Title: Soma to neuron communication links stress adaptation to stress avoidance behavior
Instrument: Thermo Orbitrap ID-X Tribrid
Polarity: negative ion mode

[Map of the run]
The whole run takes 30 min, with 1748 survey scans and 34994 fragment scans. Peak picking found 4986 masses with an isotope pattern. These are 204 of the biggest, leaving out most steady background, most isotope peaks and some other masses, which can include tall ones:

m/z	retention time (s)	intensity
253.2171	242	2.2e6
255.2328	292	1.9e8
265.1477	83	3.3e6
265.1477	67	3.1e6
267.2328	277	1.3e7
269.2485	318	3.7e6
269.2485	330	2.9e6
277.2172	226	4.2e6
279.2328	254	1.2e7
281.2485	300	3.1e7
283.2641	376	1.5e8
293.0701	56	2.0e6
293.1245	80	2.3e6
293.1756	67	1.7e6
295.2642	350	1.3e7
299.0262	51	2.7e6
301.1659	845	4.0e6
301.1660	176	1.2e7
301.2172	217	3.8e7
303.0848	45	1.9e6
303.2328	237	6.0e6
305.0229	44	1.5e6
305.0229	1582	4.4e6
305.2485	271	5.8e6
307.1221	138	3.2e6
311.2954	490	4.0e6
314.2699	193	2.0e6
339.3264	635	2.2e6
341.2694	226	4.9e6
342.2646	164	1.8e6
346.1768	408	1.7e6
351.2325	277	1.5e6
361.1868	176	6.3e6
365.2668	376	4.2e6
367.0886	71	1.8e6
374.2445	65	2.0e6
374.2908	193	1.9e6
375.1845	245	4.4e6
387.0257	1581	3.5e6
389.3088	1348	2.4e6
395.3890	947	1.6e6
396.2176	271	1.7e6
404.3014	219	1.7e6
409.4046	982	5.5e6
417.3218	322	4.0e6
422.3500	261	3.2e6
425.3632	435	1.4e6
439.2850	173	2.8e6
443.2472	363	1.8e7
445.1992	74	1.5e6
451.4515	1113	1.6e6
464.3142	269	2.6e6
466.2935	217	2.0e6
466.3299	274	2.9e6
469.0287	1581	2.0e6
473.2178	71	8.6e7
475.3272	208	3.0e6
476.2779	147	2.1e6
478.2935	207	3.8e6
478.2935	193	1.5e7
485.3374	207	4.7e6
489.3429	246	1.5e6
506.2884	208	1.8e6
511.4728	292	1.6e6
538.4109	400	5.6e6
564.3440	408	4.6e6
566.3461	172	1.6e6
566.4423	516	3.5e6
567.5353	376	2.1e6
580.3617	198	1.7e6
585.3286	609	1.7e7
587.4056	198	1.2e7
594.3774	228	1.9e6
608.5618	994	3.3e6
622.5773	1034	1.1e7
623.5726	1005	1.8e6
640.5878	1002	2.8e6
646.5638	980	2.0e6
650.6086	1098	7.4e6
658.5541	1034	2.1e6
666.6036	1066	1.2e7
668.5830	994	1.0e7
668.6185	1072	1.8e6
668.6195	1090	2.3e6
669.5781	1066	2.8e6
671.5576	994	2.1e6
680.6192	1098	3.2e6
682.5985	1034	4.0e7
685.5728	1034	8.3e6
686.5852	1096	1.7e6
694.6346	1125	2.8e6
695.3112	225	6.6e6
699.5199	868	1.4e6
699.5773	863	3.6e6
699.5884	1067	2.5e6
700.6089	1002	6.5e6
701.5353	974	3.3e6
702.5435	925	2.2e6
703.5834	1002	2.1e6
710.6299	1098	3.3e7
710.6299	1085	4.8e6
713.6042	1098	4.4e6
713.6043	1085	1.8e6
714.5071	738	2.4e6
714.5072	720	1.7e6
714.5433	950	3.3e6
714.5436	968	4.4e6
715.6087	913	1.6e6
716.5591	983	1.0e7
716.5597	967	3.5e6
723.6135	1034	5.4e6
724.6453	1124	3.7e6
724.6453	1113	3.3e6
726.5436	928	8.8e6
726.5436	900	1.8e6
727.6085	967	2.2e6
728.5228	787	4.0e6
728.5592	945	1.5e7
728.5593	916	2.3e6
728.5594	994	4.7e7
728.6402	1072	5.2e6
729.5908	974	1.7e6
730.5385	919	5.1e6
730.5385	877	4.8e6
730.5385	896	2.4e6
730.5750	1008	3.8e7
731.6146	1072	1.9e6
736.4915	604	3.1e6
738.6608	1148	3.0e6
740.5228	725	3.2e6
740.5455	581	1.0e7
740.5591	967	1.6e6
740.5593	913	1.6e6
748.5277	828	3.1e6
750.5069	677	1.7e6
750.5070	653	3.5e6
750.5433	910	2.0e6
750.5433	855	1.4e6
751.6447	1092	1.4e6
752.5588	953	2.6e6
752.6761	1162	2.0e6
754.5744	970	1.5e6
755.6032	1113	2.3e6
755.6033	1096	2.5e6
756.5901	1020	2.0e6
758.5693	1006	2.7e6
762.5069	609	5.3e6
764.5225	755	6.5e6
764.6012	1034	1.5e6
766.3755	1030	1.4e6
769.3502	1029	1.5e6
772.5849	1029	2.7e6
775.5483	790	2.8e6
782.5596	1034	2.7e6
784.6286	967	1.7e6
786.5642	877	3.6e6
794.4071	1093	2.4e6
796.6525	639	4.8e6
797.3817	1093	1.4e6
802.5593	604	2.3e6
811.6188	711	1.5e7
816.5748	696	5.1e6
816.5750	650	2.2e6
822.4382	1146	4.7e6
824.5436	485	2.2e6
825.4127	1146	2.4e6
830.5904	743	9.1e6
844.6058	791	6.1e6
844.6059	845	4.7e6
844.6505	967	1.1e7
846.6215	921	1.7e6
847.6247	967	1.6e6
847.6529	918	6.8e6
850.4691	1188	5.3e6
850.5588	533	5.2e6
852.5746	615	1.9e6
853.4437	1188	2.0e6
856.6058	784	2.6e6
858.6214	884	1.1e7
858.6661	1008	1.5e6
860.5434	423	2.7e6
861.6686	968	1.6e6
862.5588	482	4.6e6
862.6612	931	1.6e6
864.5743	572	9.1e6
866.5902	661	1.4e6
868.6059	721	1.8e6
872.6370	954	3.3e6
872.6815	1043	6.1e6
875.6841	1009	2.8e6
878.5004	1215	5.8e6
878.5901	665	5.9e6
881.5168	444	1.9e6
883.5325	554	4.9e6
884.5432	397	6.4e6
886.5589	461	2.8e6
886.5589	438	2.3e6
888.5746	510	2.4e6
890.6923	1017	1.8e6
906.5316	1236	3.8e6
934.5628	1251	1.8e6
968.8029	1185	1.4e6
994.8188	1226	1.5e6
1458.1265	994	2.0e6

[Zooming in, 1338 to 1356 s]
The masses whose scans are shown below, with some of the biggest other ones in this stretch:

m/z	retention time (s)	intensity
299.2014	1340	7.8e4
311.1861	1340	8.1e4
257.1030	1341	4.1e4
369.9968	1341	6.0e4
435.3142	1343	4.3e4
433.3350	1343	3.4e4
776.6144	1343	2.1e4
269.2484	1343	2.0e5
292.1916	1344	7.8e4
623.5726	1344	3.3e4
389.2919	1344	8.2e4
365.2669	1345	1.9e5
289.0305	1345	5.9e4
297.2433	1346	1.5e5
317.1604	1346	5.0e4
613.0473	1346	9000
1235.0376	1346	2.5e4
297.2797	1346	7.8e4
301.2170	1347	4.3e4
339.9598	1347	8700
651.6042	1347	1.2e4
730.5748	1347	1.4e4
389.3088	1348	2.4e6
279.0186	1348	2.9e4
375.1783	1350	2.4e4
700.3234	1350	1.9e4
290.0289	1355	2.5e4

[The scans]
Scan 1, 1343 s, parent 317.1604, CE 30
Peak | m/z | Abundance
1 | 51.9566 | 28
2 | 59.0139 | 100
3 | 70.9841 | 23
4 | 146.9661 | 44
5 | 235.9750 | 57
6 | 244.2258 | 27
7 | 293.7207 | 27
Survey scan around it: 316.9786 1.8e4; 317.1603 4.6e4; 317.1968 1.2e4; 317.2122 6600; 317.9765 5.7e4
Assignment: Tentative composition C15H25O7-. Another ion of the same compound would help confirm this. Much of the strong signal is not assigned to this ion. The spectrum may be mixed.

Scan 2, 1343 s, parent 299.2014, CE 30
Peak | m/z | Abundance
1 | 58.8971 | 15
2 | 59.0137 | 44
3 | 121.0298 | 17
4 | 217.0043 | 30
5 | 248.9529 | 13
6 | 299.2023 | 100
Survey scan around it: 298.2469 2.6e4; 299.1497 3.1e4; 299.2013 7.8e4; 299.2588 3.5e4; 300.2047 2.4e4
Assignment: Tentative composition C20H27O2-. A better scan would help confirm this. The spectrum may be mixed.
Peak assignments:
m/z 59.0137 C2H3O2-
m/z 121.0298 C7H5O2-
m/z 299.2023 C20H27O2- (precursor)

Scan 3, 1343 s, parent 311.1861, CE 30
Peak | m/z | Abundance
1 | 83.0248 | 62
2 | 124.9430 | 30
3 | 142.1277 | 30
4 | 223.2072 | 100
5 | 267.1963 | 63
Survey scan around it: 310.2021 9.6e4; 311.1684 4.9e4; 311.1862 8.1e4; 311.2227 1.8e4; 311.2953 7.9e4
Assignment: Ion C17H27O5-, likely [M-H]- of C17H28O5; structure open. The spectrum may be mixed.
Ranked candidates for C17H28O5 [M-H]-:
COC(C)(C)CCCC(C)CC=C(C(=O)O)C(C)=CC(=O)O, p=0.48
5-oxo-2-(1-oxododecan-2-yl)oxolane-2-carboxylic acid, CCCCCCCCCCC(C=O)C1(C(=O)O)CCC(=O)O1, p=0.12
none of these, p=0.40
Peak assignments:
m/z 223.2072 C15H27O- loss of C2O4
m/z 267.1963 C16H27O3- loss of CO2

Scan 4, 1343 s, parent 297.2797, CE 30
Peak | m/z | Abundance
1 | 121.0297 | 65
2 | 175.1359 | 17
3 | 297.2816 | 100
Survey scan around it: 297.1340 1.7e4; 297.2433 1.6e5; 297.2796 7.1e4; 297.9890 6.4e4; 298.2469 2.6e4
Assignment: Tentative composition C19H37O2-. A better scan would help confirm this. The spectrum may be mixed.

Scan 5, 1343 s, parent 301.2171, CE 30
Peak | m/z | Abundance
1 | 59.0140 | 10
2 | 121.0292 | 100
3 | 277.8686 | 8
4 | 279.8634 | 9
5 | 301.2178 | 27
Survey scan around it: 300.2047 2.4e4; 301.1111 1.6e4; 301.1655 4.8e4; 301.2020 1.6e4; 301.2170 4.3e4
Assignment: Ion C20H29O2-, likely [M-H]- of C20H30O2; structure open. The spectrum may be mixed.
Peak assignments:
m/z 59.0140 C2H3O2-
m/z 121.0292 C7H5O2-
m/z 301.2178 C20H29O2- (precursor)

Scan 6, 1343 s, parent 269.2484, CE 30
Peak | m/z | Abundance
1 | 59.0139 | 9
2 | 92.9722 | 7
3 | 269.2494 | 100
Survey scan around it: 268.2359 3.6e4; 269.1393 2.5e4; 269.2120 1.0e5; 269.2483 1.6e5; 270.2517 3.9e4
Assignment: Ion C17H33O2-, likely [M-H]- of C17H34O2; structure open. A better scan would help confirm this. The spectrum may be mixed.
Peak assignments:
m/z 59.0139 C2H3O2-
m/z 269.2494 C17H33O2- (precursor)

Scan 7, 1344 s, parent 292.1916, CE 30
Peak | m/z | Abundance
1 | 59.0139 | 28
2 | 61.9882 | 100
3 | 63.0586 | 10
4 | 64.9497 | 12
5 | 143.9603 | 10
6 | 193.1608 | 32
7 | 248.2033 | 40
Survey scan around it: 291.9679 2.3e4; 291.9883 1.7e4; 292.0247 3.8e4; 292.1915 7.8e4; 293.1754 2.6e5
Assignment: Tentative composition C17H26NO3-. Another ion of the same compound would help confirm this. The spectrum may be mixed.
Peak assignments:
m/z 59.0139 C2H3O2-

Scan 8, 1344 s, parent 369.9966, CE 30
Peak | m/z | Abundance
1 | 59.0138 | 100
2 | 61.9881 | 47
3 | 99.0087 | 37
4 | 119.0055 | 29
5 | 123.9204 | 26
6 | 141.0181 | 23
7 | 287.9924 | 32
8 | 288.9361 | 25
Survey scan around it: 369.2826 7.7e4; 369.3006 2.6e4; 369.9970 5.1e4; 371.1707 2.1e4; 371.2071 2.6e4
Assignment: Unknown. The spectrum may be mixed.

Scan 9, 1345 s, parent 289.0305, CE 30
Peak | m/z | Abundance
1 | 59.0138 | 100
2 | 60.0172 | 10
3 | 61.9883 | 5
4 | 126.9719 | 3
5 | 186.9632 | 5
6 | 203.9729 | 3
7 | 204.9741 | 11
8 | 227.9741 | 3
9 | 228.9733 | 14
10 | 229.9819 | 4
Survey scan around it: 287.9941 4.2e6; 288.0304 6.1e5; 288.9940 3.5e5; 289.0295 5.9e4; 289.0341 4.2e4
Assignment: Unknown. The spectrum may be mixed.

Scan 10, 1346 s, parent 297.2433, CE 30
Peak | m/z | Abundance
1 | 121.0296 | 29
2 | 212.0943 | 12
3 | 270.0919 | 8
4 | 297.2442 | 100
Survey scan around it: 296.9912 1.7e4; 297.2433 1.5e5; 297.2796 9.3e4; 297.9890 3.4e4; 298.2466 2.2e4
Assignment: Tentative composition C18H33O3-. The spectrum may be mixed.

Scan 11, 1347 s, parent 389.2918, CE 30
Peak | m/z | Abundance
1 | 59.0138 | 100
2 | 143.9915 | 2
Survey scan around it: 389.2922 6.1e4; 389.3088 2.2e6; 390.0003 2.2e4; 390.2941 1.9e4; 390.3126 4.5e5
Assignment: Tentative composition C21H41O6-. A better scan would help confirm this. The spectrum may be mixed.
Peak assignments:
m/z 59.0138 C2H3O2-

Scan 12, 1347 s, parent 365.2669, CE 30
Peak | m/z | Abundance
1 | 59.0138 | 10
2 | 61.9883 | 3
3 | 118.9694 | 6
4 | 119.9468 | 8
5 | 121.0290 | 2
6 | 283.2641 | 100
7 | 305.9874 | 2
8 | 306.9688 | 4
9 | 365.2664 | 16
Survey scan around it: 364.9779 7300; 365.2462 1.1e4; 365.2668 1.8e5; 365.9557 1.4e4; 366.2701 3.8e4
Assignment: Tentative composition C20H38NaO4-. Another ion of the same compound would help confirm this.
Peak assignments:
m/z 59.0138 C2H3O2-
m/z 283.2641 C18H35O2- loss of C2H3NaO2
m/z 365.2664 C20H38NaO4- (precursor)

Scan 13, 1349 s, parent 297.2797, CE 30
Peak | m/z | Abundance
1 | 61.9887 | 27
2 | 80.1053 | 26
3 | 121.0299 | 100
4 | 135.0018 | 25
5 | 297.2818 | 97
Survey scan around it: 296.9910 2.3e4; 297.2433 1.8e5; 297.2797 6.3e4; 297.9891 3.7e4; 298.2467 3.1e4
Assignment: Tentative composition C19H37O2-. The spectrum may be mixed.

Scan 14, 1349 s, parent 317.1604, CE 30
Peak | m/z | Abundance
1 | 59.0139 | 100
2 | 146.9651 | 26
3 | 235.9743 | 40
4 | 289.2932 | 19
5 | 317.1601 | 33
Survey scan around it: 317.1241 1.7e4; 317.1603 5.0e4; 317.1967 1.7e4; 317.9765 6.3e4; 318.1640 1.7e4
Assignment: Tentative composition C15H25O7-. A better scan would help confirm this. The spectrum may be mixed.
Peak assignments:
m/z 59.0139 C2H3O2-
m/z 317.1601 C15H25O7- (precursor)

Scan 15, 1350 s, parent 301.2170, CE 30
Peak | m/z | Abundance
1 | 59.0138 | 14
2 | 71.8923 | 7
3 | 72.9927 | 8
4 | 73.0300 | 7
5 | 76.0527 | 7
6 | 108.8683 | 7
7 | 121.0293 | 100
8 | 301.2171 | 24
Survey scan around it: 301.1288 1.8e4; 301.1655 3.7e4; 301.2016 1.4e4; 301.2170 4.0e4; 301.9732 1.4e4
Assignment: Ion C20H29O2-, likely [M-H]- of C20H30O2; structure open.
Peak assignments:
m/z 59.0138 C2H3O2-
m/z 73.0300 C3H5O2-
m/z 121.0293 C7H5O2-
m/z 301.2171 C20H29O2- (precursor)

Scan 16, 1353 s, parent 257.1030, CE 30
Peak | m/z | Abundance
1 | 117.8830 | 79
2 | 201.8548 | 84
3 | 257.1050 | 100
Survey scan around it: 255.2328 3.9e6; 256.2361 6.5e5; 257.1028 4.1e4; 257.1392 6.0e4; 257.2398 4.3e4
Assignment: Tentative composition C12H17O6-. A better scan would help confirm this. The spectrum may be mixed.

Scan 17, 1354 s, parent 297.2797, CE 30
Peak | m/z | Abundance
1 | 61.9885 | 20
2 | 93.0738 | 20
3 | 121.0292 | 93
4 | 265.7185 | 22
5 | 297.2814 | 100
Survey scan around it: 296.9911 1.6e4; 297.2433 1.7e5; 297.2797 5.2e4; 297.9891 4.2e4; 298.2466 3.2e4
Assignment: Tentative composition C19H37O2-. The spectrum may be mixed.

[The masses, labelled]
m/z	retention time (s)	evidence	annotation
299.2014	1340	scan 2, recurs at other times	tentatively C20H27O2- (the spectrum may be mixed) (perhaps background, or a peak's tail)
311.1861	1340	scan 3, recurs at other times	probably C17H28O5 [M-H]- (the spectrum may be mixed) (perhaps background, or a peak's tail)
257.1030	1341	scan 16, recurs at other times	tentatively C12H17O6- (the spectrum may be mixed) (perhaps background, or a peak's tail)
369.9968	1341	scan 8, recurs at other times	unknown (perhaps background, or a peak's tail)
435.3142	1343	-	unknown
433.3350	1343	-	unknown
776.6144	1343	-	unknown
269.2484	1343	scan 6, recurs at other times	probably C17H34O2 [M-H]- (the spectrum may be mixed) (perhaps background, or a peak's tail)
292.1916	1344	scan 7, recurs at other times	tentatively C17H26NO3- (the spectrum may be mixed) (perhaps background, or a peak's tail)
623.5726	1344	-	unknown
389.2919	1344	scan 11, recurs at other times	tentatively C21H41O6- (the spectrum may be mixed) (perhaps background, or a peak's tail)
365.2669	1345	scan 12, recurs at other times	tentatively C20H38NaO4- (perhaps background, or a peak's tail)
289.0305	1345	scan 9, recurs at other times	unknown (perhaps background, or a peak's tail)
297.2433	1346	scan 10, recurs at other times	tentatively C18H33O3- (the spectrum may be mixed) (perhaps background, or a peak's tail)
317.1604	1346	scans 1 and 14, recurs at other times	tentatively C15H25O7- (the spectrum may be mixed) (perhaps background, or a peak's tail)
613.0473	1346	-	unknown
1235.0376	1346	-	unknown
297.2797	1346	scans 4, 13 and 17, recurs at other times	tentatively C19H37O2- (the spectrum may be mixed) (perhaps background, or a peak's tail)
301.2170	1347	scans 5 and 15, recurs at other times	probably C20H30O2 [M-H]- (the spectrum may be mixed) (perhaps background, or a peak's tail)
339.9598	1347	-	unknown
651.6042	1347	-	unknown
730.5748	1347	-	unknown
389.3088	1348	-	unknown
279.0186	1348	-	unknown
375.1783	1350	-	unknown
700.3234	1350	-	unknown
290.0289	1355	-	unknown